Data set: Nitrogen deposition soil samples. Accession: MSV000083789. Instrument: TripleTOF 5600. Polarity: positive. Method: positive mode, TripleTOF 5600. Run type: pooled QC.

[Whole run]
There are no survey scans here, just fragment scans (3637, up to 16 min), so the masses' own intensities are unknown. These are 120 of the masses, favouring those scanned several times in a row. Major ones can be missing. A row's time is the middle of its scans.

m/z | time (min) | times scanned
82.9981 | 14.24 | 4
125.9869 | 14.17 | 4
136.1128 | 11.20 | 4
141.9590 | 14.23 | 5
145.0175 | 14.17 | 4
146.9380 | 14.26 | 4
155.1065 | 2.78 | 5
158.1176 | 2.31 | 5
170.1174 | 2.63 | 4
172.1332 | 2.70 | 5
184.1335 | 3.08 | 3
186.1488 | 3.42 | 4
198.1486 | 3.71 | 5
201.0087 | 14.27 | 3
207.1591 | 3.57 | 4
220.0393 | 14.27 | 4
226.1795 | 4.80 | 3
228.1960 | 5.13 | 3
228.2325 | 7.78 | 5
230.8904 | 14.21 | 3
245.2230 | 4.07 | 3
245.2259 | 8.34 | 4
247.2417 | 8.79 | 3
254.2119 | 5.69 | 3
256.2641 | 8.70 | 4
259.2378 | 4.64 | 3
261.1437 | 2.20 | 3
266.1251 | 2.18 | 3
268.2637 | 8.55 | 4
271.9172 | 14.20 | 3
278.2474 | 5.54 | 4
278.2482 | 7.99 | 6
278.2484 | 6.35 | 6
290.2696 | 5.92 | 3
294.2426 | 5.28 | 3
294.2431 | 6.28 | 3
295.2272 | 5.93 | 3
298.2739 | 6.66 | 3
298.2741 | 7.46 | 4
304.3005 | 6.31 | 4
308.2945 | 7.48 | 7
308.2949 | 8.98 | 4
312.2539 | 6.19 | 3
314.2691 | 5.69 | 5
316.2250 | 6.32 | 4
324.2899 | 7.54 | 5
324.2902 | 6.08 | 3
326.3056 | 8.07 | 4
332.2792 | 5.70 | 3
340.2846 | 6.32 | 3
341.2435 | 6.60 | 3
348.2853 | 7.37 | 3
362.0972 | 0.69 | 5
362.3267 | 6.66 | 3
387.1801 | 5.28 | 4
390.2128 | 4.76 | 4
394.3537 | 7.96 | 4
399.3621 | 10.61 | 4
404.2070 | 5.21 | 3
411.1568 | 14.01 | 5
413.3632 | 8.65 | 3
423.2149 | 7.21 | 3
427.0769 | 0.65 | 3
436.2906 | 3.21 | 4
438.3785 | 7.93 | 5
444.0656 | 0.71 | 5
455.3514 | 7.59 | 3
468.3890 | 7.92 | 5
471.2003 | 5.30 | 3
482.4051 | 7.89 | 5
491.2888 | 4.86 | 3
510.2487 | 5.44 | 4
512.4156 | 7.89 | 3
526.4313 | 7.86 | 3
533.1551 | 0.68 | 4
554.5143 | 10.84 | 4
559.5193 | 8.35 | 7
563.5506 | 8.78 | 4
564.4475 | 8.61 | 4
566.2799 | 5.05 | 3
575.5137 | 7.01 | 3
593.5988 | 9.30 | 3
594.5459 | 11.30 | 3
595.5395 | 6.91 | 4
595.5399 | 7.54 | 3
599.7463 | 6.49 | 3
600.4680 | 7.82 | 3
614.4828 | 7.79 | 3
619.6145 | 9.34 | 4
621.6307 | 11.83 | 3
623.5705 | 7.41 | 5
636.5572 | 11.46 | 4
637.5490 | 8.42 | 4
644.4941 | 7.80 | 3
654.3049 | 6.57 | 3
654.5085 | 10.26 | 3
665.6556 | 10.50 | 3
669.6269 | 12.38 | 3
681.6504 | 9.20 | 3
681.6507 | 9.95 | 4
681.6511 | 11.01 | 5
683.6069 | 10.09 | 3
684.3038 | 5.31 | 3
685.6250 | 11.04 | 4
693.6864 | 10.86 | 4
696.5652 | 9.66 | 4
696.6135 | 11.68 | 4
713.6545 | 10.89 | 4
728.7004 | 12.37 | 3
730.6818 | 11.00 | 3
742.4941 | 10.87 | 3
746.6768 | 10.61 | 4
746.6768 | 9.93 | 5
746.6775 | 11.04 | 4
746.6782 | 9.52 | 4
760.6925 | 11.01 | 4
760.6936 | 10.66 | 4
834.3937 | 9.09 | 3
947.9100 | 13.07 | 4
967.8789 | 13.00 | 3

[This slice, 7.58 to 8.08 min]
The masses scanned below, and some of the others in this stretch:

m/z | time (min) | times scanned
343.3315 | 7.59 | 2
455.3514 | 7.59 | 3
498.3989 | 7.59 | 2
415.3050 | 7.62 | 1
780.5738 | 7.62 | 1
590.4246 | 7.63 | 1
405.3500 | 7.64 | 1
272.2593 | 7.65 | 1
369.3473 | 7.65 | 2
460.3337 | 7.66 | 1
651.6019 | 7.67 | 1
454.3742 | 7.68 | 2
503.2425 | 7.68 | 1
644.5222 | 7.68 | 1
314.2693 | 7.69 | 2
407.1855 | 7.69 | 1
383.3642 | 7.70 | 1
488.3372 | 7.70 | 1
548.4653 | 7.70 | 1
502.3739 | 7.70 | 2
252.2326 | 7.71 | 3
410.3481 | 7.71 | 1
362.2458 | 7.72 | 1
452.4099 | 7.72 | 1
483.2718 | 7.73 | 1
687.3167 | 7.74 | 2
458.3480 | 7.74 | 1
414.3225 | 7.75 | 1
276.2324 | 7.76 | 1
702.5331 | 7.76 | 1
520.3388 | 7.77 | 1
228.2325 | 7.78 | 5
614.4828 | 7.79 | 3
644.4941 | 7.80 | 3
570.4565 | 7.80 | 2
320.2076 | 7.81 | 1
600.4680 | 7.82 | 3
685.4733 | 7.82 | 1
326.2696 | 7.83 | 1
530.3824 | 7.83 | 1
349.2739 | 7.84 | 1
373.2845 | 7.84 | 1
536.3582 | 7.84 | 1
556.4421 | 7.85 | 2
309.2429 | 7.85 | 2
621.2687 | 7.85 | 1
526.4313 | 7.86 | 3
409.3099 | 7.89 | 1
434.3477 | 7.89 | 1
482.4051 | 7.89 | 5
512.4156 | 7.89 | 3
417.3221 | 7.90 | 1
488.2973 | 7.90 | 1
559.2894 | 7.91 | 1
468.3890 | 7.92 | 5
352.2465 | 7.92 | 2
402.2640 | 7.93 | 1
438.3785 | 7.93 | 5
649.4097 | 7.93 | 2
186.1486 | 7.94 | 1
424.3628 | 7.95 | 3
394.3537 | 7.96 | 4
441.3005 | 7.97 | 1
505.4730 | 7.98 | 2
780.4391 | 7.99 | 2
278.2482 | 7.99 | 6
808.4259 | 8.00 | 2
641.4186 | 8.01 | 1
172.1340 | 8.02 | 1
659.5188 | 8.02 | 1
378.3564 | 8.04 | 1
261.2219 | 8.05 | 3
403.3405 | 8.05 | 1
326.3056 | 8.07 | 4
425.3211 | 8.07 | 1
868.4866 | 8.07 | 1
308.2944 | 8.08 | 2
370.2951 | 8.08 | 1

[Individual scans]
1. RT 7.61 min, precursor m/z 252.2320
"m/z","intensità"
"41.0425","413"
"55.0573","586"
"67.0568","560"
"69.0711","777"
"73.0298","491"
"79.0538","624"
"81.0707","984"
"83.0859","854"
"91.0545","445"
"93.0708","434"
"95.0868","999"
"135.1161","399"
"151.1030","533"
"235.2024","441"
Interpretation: Tentatively the lipid FA 16:2 amide (C16H29NO, [M+H]+).
Assigned peaks:
  135.1161 = C10H15+
  95.0868 = C7H11+
  93.0708 = C7H9+
  91.0545 = C7H7+
  83.0859 = C6H11+
  81.0707 = C6H9+
  79.0538 = C6H7+
  69.0711 = C5H9+

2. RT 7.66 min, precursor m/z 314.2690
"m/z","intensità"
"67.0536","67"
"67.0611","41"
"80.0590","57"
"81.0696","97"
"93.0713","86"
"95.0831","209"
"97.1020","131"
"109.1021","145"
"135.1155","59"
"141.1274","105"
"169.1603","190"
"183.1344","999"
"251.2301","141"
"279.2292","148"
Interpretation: Ion formula C18H36NO3+; adduct and structure open. This scan alone may not settle the call. Much of the strong signal is not assigned to this ion.

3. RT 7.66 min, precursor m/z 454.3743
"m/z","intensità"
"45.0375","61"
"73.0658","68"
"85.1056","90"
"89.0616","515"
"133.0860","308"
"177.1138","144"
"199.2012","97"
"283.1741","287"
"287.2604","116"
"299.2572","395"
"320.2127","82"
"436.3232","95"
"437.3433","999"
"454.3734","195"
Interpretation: Ion formula C23H52NO7+; adduct and structure open. This scan alone may not settle the call.

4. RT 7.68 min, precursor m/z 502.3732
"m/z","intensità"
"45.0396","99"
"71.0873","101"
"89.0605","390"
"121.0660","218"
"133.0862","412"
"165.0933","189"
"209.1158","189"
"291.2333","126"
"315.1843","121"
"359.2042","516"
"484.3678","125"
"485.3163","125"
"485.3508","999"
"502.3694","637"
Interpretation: Fragments with one fitting formula: 121.0660 C8H9O+, 89.0605 C4H9O2+. Often a marker: 89.0605 (polyethylene glycol unit); isomers are possible. Tentative formulas, best first: C27H52NO7+ 0.43.

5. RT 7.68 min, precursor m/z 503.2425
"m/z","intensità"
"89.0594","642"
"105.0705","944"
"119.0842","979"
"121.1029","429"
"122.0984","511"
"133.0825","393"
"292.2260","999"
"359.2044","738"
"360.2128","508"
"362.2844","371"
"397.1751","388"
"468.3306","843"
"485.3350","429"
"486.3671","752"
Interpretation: Fragments with one fitting formula: 105.0705 C8H9+, 89.0594 C4H9O2+. Often a marker: 89.0594 (polyethylene glycol unit); isomers are possible.

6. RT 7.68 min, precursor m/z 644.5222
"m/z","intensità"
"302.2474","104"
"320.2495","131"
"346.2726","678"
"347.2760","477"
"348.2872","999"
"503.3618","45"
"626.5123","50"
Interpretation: Tentative formulas, best first: C40H70NO5+ 0.58. Top candidate: [M+H]+ of C40H69NO5. If C40H70NO5+: fragments: 626.5123 C40H68NO4+, 347.2760 C26H35+, 346.2726 C22H36NO2+, 302.2474 C20H32NO+.

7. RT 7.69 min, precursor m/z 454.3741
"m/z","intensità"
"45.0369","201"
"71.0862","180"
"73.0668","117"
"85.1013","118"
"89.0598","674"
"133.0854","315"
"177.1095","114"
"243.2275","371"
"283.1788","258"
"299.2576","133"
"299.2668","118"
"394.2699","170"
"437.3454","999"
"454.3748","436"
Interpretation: Tentatively CCCCCCCCCCCOCCOCCOCCOCCOCCOCCO or a related isomer (C23H48O7, [M+NH4]+). Likely class: Organooxygen compounds. This scan alone may not settle the call.
Assigned peaks:
  454.3748 = precursor
  437.3454 = C23H49O7+
  133.0854 = C6H13O3+
  89.0598 = C4H9O2+
  85.1013 = C6H13+
  71.0862 = C5H11+

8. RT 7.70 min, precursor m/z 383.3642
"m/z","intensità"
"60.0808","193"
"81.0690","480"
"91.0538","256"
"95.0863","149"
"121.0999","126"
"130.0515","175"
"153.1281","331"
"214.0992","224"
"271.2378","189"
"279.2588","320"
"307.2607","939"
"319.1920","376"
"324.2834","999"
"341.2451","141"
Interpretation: Fragments with one fitting formula: 95.0863 C7H11+, 60.0808 C3H10N+.

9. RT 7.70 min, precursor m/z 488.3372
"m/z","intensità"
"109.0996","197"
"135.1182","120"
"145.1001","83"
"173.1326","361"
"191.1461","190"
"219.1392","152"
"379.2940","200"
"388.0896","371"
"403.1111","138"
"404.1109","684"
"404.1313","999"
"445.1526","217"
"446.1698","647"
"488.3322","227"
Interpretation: Fragments with one fitting formula: 173.1326 C13H17+, 135.1182 C10H15+.

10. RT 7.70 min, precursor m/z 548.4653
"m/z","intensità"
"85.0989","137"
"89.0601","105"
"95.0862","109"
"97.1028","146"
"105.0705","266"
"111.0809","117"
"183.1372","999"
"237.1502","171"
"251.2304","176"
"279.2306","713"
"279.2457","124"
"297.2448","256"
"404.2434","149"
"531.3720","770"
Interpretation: Fragments with one fitting formula: 105.0705 C8H9+, 95.0862 C7H11+, 89.0601 C4H9O2+.

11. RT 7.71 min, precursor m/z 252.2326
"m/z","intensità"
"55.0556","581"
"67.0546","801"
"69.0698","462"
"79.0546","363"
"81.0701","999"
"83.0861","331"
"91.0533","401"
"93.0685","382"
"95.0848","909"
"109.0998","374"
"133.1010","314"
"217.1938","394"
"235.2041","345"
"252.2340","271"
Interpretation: Tentatively the lipid FA 16:2 amide (C16H29NO, [M+H]+).
Assigned peaks:
  252.2340 = precursor
  235.2041 = C16H27O+
  217.1938 = C16H25+
  133.1010 = C10H13+
  95.0848 = C7H11+
  91.0533 = C7H7+
  83.0861 = C6H11+
  81.0701 = C6H9+
  79.0546 = C6H7+
  69.0698 = C5H9+
  67.0546 = C5H7+

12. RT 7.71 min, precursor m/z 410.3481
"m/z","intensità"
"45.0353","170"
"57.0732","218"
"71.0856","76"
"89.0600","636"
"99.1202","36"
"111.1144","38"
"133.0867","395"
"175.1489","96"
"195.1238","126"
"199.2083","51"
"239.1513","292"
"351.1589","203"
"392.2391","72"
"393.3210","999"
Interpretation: Tentatively 2-[2-[2-[2-(2-undecoxyethoxy)ethoxy]ethoxy]ethoxy]ethanol, CCCCCCCCCCCOCCOCCOCCOCCOCCO or a related isomer (C21H44O6, [M+NH4]+). Likely class: Organooxygen compounds.
Assigned peaks:
  393.3210 = C21H45O6+
  195.1238 = C8H19O5+
  175.1489 = C13H19+
  71.0856 = C5H11+

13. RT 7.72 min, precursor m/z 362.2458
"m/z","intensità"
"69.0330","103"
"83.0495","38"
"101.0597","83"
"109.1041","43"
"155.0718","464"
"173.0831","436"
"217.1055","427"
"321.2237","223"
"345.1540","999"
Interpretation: Ion formula C20H37KNO2+; adduct and structure open. Another ion of the same compound would help confirm this. Much of the strong signal is not assigned to this ion.

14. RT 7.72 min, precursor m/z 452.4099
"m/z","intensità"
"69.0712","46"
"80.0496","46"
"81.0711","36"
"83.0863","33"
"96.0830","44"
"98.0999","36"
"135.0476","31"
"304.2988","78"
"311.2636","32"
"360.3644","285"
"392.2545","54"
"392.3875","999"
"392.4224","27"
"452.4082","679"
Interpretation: Ion C28H54NO3+, likely [M+H]+ of C28H53NO3; structure open.
Assigned peaks:
  452.4082 = precursor
  392.3875 = C26H50NO+
  360.3644 = C25H46N+
  304.2988 = C21H38N+
  80.0496 = C5H6N+

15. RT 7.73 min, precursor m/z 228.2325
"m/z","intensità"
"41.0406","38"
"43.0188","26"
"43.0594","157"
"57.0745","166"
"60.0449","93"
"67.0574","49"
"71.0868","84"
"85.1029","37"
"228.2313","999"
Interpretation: Ion C14H30NO+, likely [M+H]+ of C14H29NO; structure open.

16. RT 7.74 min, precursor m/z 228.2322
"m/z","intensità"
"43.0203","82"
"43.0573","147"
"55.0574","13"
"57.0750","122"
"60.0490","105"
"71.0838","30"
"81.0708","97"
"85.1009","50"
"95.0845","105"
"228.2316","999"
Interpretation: Ion formula C14H30NO+; adduct and structure open.

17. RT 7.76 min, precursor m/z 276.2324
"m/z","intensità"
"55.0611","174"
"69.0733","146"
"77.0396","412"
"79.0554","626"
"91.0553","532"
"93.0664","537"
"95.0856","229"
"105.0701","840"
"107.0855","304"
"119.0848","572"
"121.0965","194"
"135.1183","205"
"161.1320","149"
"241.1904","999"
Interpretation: Ion formula probably C18H30NO+.
Assigned peaks:
  161.1320 = C12H17+
  135.1183 = C10H15+
  119.0848 = C9H11+
  107.0855 = C8H11+
  105.0701 = C8H9+
  95.0856 = C7H11+
  91.0553 = C7H7+
  79.0554 = C6H7+
  77.0396 = C6H5+

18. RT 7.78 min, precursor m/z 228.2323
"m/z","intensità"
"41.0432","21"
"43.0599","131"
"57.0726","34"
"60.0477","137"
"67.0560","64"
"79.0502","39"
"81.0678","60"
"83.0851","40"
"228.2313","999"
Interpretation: Ion formula C14H30NO+; adduct and structure open. This scan alone may not settle the call.

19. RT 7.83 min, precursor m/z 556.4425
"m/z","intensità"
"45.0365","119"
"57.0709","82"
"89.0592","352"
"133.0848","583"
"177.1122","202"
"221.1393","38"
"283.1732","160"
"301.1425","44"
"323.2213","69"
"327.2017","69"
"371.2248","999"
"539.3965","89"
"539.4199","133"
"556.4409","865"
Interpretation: Ion formula C28H62NO9+; adduct and structure open.

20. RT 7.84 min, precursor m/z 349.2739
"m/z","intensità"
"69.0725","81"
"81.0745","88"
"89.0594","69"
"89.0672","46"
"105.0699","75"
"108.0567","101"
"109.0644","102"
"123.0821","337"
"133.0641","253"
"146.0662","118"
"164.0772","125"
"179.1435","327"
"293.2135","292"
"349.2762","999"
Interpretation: Ion formula probably C22H37O3+.
Chance of each structure for C22H36O3 [M+H]+:
  0.14 CCCC=Cc1oc(CCCCCCCCCCC(=O)O)c(C)c1C
  0.04 12,15-Epoxy-13,14-dimethyleicosa-10,12,14-trienoic acid, CCCCCc1oc(C=CCCCCCCCCC(=O)O)c(C)c1C
  0.82 none of these
Assigned peaks:
  349.2762 = precursor
  293.2135 = C18H29O3+
  179.1435 = C12H19O+
  133.0641 = C9H9O+
  109.0644 = C7H9O+
  108.0567 = C7H8O+•
  105.0699 = C8H9+

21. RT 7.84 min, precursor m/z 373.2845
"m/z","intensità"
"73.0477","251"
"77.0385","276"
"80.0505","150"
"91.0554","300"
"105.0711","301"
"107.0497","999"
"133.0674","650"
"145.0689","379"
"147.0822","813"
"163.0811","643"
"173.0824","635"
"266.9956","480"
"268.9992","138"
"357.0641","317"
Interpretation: Ion formula probably C23H37N2O2+. Much of the strong signal is not assigned to this ion.

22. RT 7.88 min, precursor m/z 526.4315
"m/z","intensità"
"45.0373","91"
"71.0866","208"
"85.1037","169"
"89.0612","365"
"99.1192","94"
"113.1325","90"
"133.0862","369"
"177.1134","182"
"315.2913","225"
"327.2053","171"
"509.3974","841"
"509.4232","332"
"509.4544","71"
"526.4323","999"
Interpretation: Ion formula probably C27H60NO8+. This scan alone may not settle the call.

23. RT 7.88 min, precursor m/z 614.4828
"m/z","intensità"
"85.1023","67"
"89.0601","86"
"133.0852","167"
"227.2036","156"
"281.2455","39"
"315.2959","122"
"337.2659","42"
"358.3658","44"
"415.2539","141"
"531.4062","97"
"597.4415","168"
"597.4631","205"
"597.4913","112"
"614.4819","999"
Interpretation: Ion formula probably C31H68NO10+.

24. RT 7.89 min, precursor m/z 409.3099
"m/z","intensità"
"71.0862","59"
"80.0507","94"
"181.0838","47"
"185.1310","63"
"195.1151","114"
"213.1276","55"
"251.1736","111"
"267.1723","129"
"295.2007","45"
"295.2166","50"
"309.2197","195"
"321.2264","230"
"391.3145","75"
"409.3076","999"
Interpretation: Ion formula probably C28H41O2+. This scan alone may not settle the call.

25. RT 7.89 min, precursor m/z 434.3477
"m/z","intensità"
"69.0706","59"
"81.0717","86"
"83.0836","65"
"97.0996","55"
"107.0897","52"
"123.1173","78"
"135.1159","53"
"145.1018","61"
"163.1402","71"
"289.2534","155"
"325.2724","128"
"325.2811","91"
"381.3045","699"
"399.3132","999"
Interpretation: Likely the lipid MG 20:1;O2 (C23H44O6, [M+NH4]+).
Assigned peaks:
  399.3132 = C23H43O5+
  325.2724 = C20H37O3+
  289.2534 = C20H33O+
  145.1018 = C11H13+
  135.1159 = C10H15+
  123.1173 = C9H15+
  69.0706 = C5H9+

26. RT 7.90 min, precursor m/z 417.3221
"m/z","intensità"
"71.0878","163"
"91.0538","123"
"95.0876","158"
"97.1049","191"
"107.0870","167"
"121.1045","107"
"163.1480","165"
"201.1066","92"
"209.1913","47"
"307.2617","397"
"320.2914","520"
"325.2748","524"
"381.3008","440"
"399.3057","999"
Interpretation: Comes out with scan 25, and the two masses fit one molecule, C23H44O6, as [M+NH4]+ there and [M+H]+ here. That would make the ion C23H45O6+.

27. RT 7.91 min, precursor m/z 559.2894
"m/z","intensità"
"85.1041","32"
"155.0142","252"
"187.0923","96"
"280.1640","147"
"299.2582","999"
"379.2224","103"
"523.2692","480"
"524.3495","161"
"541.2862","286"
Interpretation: Tentatively the lipid LPI 15:0 (C24H47O12P, [M+H]+).
Assigned peaks:
  523.2692 = C24H44O10P+
  379.2224 = C18H36O6P+
  299.2582 = C18H35O3+

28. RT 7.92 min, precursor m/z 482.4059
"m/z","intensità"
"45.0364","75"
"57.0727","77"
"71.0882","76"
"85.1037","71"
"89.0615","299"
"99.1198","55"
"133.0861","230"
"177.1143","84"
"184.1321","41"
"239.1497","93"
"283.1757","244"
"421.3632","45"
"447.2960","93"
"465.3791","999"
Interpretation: Ion C25H56NO7+, likely [M+NH4]+ of C25H52O7; structure open. This scan alone may not settle the call.
Chance of each structure for C25H52O7 [M+NH4]+:
  0.27 CCCCCCCCCCCCCOCCOCCOCCOCCOCCOCCO
  0.12 CC(C)CCCCCCCCCCOCCOCCOCCOCCOCCOCCO
  0.61 none of these
Assigned peaks:
  465.3791 = C25H53O7+
  283.1757 = C12H27O7+
  239.1497 = C10H23O6+
  184.1321 = C10H18NO2+

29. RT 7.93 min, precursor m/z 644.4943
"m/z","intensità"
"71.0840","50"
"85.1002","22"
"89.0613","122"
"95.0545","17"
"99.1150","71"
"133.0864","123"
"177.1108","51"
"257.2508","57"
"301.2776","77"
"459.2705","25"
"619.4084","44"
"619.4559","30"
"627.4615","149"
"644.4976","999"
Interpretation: Ion formula probably C32H70NO11+. This scan alone may not settle the call.

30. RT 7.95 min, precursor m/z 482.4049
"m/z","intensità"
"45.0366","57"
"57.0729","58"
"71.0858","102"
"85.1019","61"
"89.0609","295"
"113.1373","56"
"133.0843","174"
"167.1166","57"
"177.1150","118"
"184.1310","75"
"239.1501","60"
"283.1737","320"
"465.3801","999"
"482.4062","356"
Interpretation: Ion C25H56NO7+, likely [M+NH4]+ of C25H52O7; structure open.
Chance of each structure for C25H52O7 [M+NH4]+:
  0.33 CCCCCCCCCCCCCOCCOCCOCCOCCOCCOCCO
  0.15 CC(C)CCCCCCCCCCOCCOCCOCCOCCOCCOCCO
  0.52 none of these
Assigned peaks:
  482.4062 = precursor
  465.3801 = C25H53O7+
  283.1737 = C12H27O7+
  239.1501 = C10H23O6+
  85.1019 = C6H13+
  71.0858 = C5H11+

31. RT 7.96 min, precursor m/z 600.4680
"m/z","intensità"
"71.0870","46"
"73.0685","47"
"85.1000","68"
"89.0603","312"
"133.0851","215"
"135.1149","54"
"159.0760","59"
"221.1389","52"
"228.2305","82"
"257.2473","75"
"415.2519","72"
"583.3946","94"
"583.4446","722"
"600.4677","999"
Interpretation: Likely Polidocanol, CCCCCCCCCCCCOCCOCCOCCOCCOCCOCCOCCOCCOCCO or a close isomer (C30H62O10, [M+NH4]+).
Assigned peaks:
  600.4677 = precursor
  583.4446 = C30H63O10+
  415.2519 = C18H39O10+
  257.2473 = C16H33O2+
  221.1389 = C10H21O5+
  133.0851 = C6H13O3+
  89.0603 = C4H9O2+

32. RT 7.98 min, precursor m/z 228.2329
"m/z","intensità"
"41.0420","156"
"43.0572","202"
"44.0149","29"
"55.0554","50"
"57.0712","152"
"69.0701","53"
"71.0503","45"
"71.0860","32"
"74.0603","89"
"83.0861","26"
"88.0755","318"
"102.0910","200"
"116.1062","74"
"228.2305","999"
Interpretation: Likely Tetradecanamide, CCCCCCCCCCCCCC(N)=O or a close isomer (C14H29NO, [M+H]+).
Assigned peaks:
  228.2305 = precursor
  116.1062 = C6H14NO+
  102.0910 = C5H12NO+
  88.0755 = C4H10NO+
  83.0861 = C6H11+
  74.0603 = C3H8NO+
  71.0860 = C5H11+
  71.0503 = C4H7O+
  69.0701 = C5H9+
  57.0712 = C4H9+
  55.0554 = C4H7+

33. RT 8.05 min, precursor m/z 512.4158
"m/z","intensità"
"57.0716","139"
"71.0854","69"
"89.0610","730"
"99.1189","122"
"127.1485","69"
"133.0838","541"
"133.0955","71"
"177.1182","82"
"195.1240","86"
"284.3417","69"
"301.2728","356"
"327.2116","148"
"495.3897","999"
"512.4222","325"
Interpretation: Tentatively Dodecylheptaglycol, CCCCCCCCCCCCOCCOCCOCCOCCOCCOCCOCCO or a related isomer (C26H54O8, [M+NH4]+). This scan alone may not settle the call.
Assigned peaks:
  512.4222 = precursor
  495.3897 = C26H55O8+
  195.1240 = C8H19O5+
  127.1485 = C9H19+
  89.0610 = C4H9O2+
  71.0854 = C5H11+

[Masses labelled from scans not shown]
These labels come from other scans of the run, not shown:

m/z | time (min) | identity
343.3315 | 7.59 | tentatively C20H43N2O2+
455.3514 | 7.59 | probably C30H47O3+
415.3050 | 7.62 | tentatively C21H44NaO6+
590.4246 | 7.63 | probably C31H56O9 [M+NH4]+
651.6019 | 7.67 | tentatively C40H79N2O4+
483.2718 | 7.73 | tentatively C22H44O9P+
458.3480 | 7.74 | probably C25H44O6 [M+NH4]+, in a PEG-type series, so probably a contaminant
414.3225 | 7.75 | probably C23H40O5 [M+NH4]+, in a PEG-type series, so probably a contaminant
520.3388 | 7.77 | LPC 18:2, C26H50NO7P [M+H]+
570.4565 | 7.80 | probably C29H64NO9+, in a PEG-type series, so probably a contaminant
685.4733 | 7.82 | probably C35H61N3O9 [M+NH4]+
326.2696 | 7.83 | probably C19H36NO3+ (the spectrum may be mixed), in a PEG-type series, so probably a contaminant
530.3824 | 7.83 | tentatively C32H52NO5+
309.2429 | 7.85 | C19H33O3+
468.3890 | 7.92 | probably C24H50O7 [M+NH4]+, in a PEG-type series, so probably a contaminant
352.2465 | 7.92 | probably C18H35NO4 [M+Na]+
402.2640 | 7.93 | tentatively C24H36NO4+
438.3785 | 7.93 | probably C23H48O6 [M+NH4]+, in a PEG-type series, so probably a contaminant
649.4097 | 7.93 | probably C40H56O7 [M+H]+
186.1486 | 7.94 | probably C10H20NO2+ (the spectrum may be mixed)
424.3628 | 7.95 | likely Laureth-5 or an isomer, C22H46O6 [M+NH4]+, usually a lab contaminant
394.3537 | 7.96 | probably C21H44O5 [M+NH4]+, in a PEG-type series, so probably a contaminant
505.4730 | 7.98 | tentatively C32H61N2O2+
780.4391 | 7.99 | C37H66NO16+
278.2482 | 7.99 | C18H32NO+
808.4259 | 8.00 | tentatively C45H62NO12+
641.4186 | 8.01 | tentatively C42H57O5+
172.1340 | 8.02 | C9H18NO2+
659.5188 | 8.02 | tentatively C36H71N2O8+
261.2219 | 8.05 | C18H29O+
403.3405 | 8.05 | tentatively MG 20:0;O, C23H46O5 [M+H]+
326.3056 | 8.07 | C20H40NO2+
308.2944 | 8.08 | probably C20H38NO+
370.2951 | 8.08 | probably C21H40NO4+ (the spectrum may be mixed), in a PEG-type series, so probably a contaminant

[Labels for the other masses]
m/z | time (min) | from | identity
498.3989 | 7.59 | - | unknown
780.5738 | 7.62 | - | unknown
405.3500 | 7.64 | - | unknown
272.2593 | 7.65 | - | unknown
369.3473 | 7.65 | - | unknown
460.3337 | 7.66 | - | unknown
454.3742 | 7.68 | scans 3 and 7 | tentatively CCCCCCCCCCCOCCOCCOCCOCCOCCOCCO or an isomer, C23H48O7 [M+NH4]+, usually a lab contaminant
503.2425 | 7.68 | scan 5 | unknown
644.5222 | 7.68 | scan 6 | unknown
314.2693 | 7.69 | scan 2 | probably C18H36NO3+ (the spectrum may be mixed)
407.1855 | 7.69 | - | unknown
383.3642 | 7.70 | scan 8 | unknown
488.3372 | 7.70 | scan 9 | unknown
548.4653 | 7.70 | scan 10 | unknown
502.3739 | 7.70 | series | probably a PEG-type polymer or detergent, one of a series 44.026 Da apart in neutral mass
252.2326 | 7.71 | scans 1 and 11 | tentatively FA 16:2 amide, C16H29NO [M+H]+
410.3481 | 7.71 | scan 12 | tentatively 2-[2-[2-[2-(2-undecoxyethoxy)ethoxy]ethoxy]ethoxy]ethanol or an isomer, C21H44O6 [M+NH4]+, usually a lab contaminant
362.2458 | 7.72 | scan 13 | probably C20H37KNO2+ (the spectrum may be mixed)
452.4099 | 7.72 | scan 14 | probably C28H53NO3 [M+H]+
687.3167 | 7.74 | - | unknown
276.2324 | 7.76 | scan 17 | tentatively C18H30NO+
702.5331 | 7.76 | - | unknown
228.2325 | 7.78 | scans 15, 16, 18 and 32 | likely Tetradecanamide or an isomer, C14H29NO [M+H]+, usually a lab contaminant
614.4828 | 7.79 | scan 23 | tentatively C31H68NO10+, in a PEG-type series, so probably a contaminant
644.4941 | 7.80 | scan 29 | tentatively C32H70NO11+, in a PEG-type series, so probably a contaminant
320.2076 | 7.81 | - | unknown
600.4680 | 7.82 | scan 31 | likely Polidocanol or an isomer, C30H62O10 [M+NH4]+, usually a lab contaminant
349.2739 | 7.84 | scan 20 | tentatively C22H37O3+
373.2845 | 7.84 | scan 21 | tentatively C23H37N2O2+ (the spectrum may be mixed)
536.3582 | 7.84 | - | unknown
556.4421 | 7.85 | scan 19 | probably C28H62NO9+, in a PEG-type series, so probably a contaminant
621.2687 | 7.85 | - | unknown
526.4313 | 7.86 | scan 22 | tentatively C27H60NO8+, in a PEG-type series, so probably a contaminant
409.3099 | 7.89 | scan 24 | tentatively C28H41O2+
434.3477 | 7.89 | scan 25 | likely MG 20:1;O2, C23H44O6 [M+NH4]+
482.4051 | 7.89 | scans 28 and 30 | probably C25H52O7 [M+NH4]+, in a PEG-type series, so probably a contaminant
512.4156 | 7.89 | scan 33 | tentatively Dodecylheptaglycol or an isomer, C26H54O8 [M+NH4]+, usually a lab contaminant
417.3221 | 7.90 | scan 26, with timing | probably [M+H]+ of the molecule that gives 434.3477 (likely MG 20:1;O2)
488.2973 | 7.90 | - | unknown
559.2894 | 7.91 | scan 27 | tentatively LPI 15:0, C24H47O12P [M+H]+
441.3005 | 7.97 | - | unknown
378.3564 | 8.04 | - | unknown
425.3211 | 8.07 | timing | probably [M+Na]+ of the molecule that gives 403.3405 (tentatively MG 20:0;O)
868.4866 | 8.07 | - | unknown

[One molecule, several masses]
- At 7.89 min, 2 masses probably come from one molecule, likely MG 20:1;O2 (C23H44O6): 434.3477 [M+NH4]+ and 417.3221 [M+H]+.
- At 8.05 min, 2 masses probably come from one molecule, tentatively MG 20:0;O (C23H46O5): 403.3405 [M+H]+ and 425.3211 [M+Na]+.